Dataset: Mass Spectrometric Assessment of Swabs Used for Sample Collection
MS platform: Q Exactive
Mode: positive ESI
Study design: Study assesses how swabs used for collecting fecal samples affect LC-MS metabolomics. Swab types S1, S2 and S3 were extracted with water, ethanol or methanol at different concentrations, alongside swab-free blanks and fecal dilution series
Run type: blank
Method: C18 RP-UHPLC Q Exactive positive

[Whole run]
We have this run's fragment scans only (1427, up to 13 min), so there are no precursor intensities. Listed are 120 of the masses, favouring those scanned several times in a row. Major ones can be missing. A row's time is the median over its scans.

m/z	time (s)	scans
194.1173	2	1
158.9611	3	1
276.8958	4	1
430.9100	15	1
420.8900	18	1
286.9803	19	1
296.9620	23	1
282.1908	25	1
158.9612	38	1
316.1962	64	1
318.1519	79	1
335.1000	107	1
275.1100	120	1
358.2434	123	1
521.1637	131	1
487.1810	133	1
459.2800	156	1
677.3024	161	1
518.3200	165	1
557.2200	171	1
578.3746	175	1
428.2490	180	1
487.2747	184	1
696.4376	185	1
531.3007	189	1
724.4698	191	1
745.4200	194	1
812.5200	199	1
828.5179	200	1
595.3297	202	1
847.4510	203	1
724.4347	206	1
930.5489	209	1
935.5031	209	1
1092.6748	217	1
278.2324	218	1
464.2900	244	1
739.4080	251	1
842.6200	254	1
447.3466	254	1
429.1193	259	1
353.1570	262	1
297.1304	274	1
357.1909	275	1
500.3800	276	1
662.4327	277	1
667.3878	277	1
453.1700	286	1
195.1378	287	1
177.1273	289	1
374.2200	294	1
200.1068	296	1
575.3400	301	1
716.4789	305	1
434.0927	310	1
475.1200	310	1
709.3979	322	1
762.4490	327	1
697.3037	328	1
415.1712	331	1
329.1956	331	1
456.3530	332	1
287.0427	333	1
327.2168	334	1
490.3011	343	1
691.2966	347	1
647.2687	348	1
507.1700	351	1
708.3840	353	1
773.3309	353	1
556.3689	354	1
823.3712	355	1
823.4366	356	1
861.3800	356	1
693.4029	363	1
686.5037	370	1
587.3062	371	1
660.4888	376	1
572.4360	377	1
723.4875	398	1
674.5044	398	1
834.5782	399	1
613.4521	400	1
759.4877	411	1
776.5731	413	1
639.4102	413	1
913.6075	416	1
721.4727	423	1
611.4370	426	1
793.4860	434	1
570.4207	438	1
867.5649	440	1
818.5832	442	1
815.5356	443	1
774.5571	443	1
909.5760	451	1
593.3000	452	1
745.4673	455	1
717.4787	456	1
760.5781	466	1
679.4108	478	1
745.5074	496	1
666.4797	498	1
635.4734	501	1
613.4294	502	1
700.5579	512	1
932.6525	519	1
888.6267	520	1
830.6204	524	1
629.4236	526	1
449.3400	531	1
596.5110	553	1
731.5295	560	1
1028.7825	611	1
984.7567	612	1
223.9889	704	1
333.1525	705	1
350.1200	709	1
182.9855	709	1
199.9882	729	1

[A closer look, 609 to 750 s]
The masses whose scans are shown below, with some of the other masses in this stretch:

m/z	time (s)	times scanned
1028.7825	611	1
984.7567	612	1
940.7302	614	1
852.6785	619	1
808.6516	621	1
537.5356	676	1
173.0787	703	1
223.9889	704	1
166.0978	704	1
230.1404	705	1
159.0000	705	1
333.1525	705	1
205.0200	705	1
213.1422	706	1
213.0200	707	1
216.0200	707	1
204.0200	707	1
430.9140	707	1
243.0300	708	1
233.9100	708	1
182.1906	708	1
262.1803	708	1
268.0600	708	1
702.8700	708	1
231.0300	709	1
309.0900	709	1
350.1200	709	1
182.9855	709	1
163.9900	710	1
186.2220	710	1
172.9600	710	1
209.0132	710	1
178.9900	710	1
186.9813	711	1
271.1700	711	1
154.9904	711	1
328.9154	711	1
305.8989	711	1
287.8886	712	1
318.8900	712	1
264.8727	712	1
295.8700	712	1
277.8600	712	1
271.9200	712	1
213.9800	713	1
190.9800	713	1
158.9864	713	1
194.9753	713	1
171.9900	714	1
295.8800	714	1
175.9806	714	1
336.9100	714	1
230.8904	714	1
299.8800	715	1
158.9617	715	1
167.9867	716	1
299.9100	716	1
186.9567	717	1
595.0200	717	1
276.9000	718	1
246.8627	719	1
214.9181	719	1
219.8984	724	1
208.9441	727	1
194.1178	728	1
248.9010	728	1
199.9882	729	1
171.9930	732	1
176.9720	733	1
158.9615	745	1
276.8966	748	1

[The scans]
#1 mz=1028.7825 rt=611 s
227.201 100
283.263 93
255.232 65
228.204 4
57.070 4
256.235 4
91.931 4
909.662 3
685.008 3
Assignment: Tentative composition C54H110NO16+.
Possible structures for C54H106O16 [M+NH4]+ (probability):
  0.21 CCCCCCCCCCCCCCCC(=O)OCCOCCOCCOCCOCCOCCOCCOCCOCCOCCOCCOCCOCCOC(=O)CCCCCCCCCCC (in silico)
  0.79 other
Annotated peaks:
  283.263 = C18H35O2+
  255.232 = C16H31O2+
  227.201 = C14H27O2+

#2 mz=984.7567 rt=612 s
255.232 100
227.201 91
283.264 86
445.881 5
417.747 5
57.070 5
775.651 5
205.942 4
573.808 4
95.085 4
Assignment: [M+NH4]+ of C52H102O15; a weak lead is CCCCCCCCCCCCCCCC(=O)OCCOCCOCCOCCOCCOCCOCCOCCOCCOCCOCCOCCOC(=O)CCCCCCCCCCC or something close to it. Likely class: Glycerolipids.
Annotated peaks:
  283.264 = C18H35O2+
  255.232 = C16H31O2+
  227.201 = C14H27O2+
  57.070 = C4H9+

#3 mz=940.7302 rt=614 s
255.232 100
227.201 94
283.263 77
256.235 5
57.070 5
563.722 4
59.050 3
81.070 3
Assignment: [M+NH4]+ of C50H98O14; a weak lead is CCCCCCCCCCCCCCCC(=O)OCCOCCOCCOCCOCCOCCOCCOCCOCCOCCOCCOC(=O)CCCCCCCCCCC or something close to it. Likely class: Glycerolipids.
Annotated peaks:
  283.263 = C18H35O2+
  255.232 = C16H31O2+
  227.201 = C14H27O2+
  57.070 = C4H9+

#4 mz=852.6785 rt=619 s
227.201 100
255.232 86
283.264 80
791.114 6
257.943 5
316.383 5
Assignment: Likely formula C46H90O12 ([M+NH4]+, ion C46H94NO12+). Likely class: Glycerolipids.
Possible structures for C46H90O12 [M+NH4]+ (probability):
  0.48 CCCCCCCCCCCCCCCC(=O)OCCOCCOCCOCCOCCOCCOCCOCCOCCOC(=O)CCCCCCCCCCC
  0.06 CCCCCCCCCCCCCC(=O)OCCOCCOCCOCCOCCOCCOCCOCCOCCOC(=O)CCCCCCCCCCCCC (in silico)
  0.46 other
Annotated peaks:
  283.264 = C18H35O2+
  255.232 = C16H31O2+
  227.201 = C14H27O2+

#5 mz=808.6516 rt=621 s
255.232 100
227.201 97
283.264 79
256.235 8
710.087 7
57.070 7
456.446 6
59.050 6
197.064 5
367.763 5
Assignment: [M+NH4]+ of C44H86O11; a weak lead is CCCCCCCCCCCCCCCC(=O)OCCOCCOCCOCCOCCOCCOCCOCCOC(=O)CCCCCCCCCCC or something close to it. Likely class: Glycerolipids.
Annotated peaks:
  283.264 = C18H35O2+
  255.232 = C16H31O2+
  227.201 = C14H27O2+
  59.050 = C3H7O+
  57.070 = C4H9+

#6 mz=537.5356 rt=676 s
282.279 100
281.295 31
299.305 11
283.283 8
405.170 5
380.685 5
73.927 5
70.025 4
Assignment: [M+H]+ of C34H68N2O2; a weak lead is N-[2-(hexadecanoylamino)ethyl]hexadecanamide, CCCCCCCCCCCCCCCC(=O)NCCNC(=O)CCCCCCCCCCCCCCC or something close to it. Likely class: Fatty Acyls.
Annotated peaks:
  299.305 = C18H39N2O+
  282.279 = C18H36NO+
  281.295 = C18H37N2+

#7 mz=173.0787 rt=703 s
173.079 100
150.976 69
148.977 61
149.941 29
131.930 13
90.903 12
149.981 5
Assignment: Reads as inorganic or metal-containing ion. This scan alone may not settle the call.

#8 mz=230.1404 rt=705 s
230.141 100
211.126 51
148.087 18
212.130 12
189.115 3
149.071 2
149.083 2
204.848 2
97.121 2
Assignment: Ion formula C12H16N5+; adduct and structure open. This scan alone may not settle the call.

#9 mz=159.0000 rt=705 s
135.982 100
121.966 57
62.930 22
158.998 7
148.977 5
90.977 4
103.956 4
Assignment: Reads as inorganic or metal-containing ion.

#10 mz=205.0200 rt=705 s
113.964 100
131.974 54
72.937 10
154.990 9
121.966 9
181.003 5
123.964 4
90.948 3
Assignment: Probably not a sample metabolite as such: iron adduct ion, FeC4H13N4S+.

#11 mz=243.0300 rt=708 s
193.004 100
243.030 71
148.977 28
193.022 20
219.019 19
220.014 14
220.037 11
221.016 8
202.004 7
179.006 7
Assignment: Probably not a sample metabolite as such: iron adduct ion, FeC7H13N3O3+.

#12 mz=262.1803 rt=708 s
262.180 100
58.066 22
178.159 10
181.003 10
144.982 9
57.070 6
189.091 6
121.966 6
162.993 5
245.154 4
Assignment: Ion formula C16H24NO2+; adduct and structure open. This scan alone may not settle the call.
Annotated peaks:
  262.180 = C16H24NO2+ precursor
  245.154 = C16H21O2+
  189.091 = C12H13O2+
  178.159 = C12H20N+
  58.066 = C3H8N+
  57.070 = C4H9+

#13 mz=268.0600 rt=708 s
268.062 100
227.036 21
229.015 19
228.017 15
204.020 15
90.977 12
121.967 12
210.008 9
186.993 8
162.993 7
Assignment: Probably not a sample metabolite as such: iron adduct ion, FeC9H16N4O2+.

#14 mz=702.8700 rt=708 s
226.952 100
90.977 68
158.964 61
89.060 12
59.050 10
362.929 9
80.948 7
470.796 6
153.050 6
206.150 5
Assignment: Low-mass fragments fit 89.060 C4H9O2+, 59.050 C3H7O+.

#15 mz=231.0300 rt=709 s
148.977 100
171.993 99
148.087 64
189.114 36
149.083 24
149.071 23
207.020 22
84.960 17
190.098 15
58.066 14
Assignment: Probably not a sample metabolite as such: iron adduct ion, FeC6H13N3O3+.

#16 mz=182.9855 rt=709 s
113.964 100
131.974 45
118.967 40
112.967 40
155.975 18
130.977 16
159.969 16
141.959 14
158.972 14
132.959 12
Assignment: Reads as inorganic or metal-containing ion.

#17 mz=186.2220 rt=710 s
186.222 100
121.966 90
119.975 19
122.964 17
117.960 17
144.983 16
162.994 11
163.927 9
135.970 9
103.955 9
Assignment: Tentative composition C12H28N+. Some main peaks are unassigned, so the spectrum may be mixed.

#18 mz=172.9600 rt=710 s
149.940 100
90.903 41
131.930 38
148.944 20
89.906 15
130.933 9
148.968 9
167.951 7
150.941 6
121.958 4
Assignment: Reads as inorganic or metal-containing ion.

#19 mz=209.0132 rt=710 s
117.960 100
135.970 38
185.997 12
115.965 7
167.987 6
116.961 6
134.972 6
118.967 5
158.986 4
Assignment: Reads as inorganic or metal-containing ion.

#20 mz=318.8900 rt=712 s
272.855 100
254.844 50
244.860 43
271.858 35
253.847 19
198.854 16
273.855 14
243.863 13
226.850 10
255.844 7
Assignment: Reads as inorganic or metal-containing ion.

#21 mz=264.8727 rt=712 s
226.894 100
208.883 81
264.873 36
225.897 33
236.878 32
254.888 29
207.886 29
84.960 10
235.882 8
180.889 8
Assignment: Reads as inorganic or metal-containing ion.

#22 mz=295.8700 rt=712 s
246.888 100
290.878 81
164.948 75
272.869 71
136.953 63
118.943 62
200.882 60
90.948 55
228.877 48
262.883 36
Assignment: Reads as inorganic or metal-containing ion.

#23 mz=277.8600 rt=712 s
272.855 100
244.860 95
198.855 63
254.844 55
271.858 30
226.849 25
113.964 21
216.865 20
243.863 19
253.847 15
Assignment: Reads as inorganic or metal-containing ion.

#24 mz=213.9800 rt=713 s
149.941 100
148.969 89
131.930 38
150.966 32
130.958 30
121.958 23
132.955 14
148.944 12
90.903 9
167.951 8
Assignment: Reads as inorganic or metal-containing ion.

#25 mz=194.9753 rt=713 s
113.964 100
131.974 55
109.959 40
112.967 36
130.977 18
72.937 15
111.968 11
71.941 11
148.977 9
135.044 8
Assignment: Reads as inorganic or metal-containing ion.

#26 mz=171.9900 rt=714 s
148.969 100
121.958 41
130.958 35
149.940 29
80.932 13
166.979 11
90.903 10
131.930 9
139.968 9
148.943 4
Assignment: Reads as inorganic or metal-containing ion.

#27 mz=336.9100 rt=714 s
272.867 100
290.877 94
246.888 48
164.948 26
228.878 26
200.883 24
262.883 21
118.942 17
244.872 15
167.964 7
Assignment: Reads as inorganic or metal-containing ion.

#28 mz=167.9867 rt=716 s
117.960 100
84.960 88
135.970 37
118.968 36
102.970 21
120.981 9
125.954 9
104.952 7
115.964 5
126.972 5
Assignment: Reads as inorganic or metal-containing ion.

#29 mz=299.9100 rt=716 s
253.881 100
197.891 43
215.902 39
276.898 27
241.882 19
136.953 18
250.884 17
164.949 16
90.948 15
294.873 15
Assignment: Reads as inorganic or metal-containing ion.

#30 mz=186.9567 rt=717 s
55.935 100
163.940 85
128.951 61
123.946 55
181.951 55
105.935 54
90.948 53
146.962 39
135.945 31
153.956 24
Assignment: Reads as inorganic or metal-containing ion.

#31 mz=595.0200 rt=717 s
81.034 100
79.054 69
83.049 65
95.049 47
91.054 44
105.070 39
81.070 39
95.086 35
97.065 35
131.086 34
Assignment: Formula candidates: C23H15O19+ 0.30. Low-mass fragments fit 131.086 C10H11+, 105.070 C8H9+, 95.086 C7H11+, 91.054 C7H7+, 81.070 C6H9+, 79.054 C6H7+.

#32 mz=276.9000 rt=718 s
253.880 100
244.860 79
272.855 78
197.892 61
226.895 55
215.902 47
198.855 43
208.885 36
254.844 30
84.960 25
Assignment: Reads as inorganic or metal-containing ion.

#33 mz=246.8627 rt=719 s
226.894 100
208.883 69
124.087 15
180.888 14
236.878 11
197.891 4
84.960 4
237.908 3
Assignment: Reads as inorganic or metal-containing ion.

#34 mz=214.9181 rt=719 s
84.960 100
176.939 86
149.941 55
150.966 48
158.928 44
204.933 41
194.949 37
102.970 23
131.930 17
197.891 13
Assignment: Reads as inorganic or metal-containing ion.

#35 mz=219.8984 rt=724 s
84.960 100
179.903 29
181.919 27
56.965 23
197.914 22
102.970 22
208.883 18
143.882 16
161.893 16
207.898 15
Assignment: Reads as inorganic or metal-containing ion.

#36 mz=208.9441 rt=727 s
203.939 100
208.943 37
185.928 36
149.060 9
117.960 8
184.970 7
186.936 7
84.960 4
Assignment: Reads as inorganic or metal-containing ion.

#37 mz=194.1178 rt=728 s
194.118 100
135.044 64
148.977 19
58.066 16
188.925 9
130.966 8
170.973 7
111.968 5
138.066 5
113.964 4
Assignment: Likely formula C11H15NO2 ([M+H]+, ion C11H16NO2+).
Possible structures for C11H15NO2 [M+H]+ (probability):
  0.08 Butyl 4-aminobenzoate, CCCCOC(=O)c1ccc(N)cc1
  0.03 CNC(C)Cc1cccc(C(=O)O)c1 (in silico)
  0.89 other
Annotated peaks:
  194.118 = C11H16NO2+ precursor
  135.044 = C8H7O2+
  58.066 = C3H8N+

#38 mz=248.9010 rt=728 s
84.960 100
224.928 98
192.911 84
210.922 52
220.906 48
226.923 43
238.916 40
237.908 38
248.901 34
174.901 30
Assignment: Reads as inorganic or metal-containing ion.

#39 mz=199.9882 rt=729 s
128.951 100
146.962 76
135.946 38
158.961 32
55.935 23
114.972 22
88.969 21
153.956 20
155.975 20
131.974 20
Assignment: Reads as inorganic or metal-containing ion.

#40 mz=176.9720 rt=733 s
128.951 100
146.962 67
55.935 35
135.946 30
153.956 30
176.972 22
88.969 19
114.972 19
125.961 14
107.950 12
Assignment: Reads as inorganic or metal-containing ion.

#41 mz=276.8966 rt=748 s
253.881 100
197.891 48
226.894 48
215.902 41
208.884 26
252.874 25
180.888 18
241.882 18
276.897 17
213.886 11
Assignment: Reads as inorganic or metal-containing ion.

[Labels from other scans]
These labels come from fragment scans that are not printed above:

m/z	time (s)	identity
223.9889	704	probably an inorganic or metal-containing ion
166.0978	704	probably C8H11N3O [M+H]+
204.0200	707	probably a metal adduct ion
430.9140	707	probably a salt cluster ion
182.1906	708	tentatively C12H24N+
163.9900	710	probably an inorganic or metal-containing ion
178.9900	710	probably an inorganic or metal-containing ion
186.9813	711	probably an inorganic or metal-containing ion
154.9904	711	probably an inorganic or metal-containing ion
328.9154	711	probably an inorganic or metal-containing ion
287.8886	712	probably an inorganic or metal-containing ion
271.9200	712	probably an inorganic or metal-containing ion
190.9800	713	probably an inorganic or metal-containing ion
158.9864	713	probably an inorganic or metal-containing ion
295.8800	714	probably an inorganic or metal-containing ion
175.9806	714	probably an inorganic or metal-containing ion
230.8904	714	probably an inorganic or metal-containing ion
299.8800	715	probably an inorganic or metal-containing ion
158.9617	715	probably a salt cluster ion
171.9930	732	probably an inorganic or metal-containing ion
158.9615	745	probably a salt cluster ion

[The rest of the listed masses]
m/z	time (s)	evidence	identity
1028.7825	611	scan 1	tentatively C54H110NO16+
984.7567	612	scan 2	tentatively CCCCCCCCCCCCCCCC(=O)OCCOCCOCCOCCOCCOCCOCCOCCOCCOCCOCCOCCOC(=O)CCCCCCCCCCC or an isomer, C52H102O15 [M+NH4]+, usually a lab contaminant
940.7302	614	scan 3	tentatively CCCCCCCCCCCCCCCC(=O)OCCOCCOCCOCCOCCOCCOCCOCCOCCOCCOCCOC(=O)CCCCCCCCCCC or an isomer, C50H98O14 [M+NH4]+, usually a lab contaminant
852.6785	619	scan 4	probably C46H90O12 [M+NH4]+
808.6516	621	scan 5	tentatively CCCCCCCCCCCCCCCC(=O)OCCOCCOCCOCCOCCOCCOCCOCCOC(=O)CCCCCCCCCCC or an isomer, C44H86O11 [M+NH4]+, usually a lab contaminant
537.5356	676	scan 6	tentatively N-[2-(hexadecanoylamino)ethyl]hexadecanamide or an isomer, C34H68N2O2 [M+H]+, usually a lab contaminant
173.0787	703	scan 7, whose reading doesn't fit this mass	unknown
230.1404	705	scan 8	probably C12H16N5+
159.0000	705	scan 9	probably an inorganic or metal-containing ion
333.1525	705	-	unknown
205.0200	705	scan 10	probably an iron adduct ion
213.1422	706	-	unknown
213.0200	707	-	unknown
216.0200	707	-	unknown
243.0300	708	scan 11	probably an iron adduct ion
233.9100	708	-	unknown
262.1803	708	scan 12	probably C16H24NO2+
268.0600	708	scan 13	probably an iron adduct ion
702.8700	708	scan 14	unknown
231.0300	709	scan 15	probably an iron adduct ion
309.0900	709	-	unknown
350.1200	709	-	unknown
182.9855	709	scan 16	probably an inorganic or metal-containing ion
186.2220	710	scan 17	tentatively C12H28N+ (the spectrum may be mixed)
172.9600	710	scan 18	probably an inorganic or metal-containing ion
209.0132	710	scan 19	probably an inorganic or metal-containing ion
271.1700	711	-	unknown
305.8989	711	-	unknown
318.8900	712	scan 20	probably an inorganic or metal-containing ion
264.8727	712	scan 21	probably an inorganic or metal-containing ion
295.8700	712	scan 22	probably an inorganic or metal-containing ion
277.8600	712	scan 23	probably an inorganic or metal-containing ion
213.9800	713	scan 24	probably an inorganic or metal-containing ion
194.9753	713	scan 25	probably an inorganic or metal-containing ion
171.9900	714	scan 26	probably an inorganic or metal-containing ion
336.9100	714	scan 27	probably an inorganic or metal-containing ion
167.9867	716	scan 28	probably an inorganic or metal-containing ion
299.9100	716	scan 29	probably an inorganic or metal-containing ion
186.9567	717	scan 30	probably an inorganic or metal-containing ion
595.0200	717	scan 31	unknown
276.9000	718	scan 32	probably an inorganic or metal-containing ion
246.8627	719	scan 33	probably an inorganic or metal-containing ion
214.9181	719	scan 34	probably an inorganic or metal-containing ion
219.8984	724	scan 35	probably an inorganic or metal-containing ion
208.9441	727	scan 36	probably an inorganic or metal-containing ion
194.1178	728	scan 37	probably C11H15NO2 [M+H]+
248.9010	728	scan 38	probably an inorganic or metal-containing ion
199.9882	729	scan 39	probably an inorganic or metal-containing ion
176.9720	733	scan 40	probably an inorganic or metal-containing ion
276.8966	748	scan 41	probably an inorganic or metal-containing ion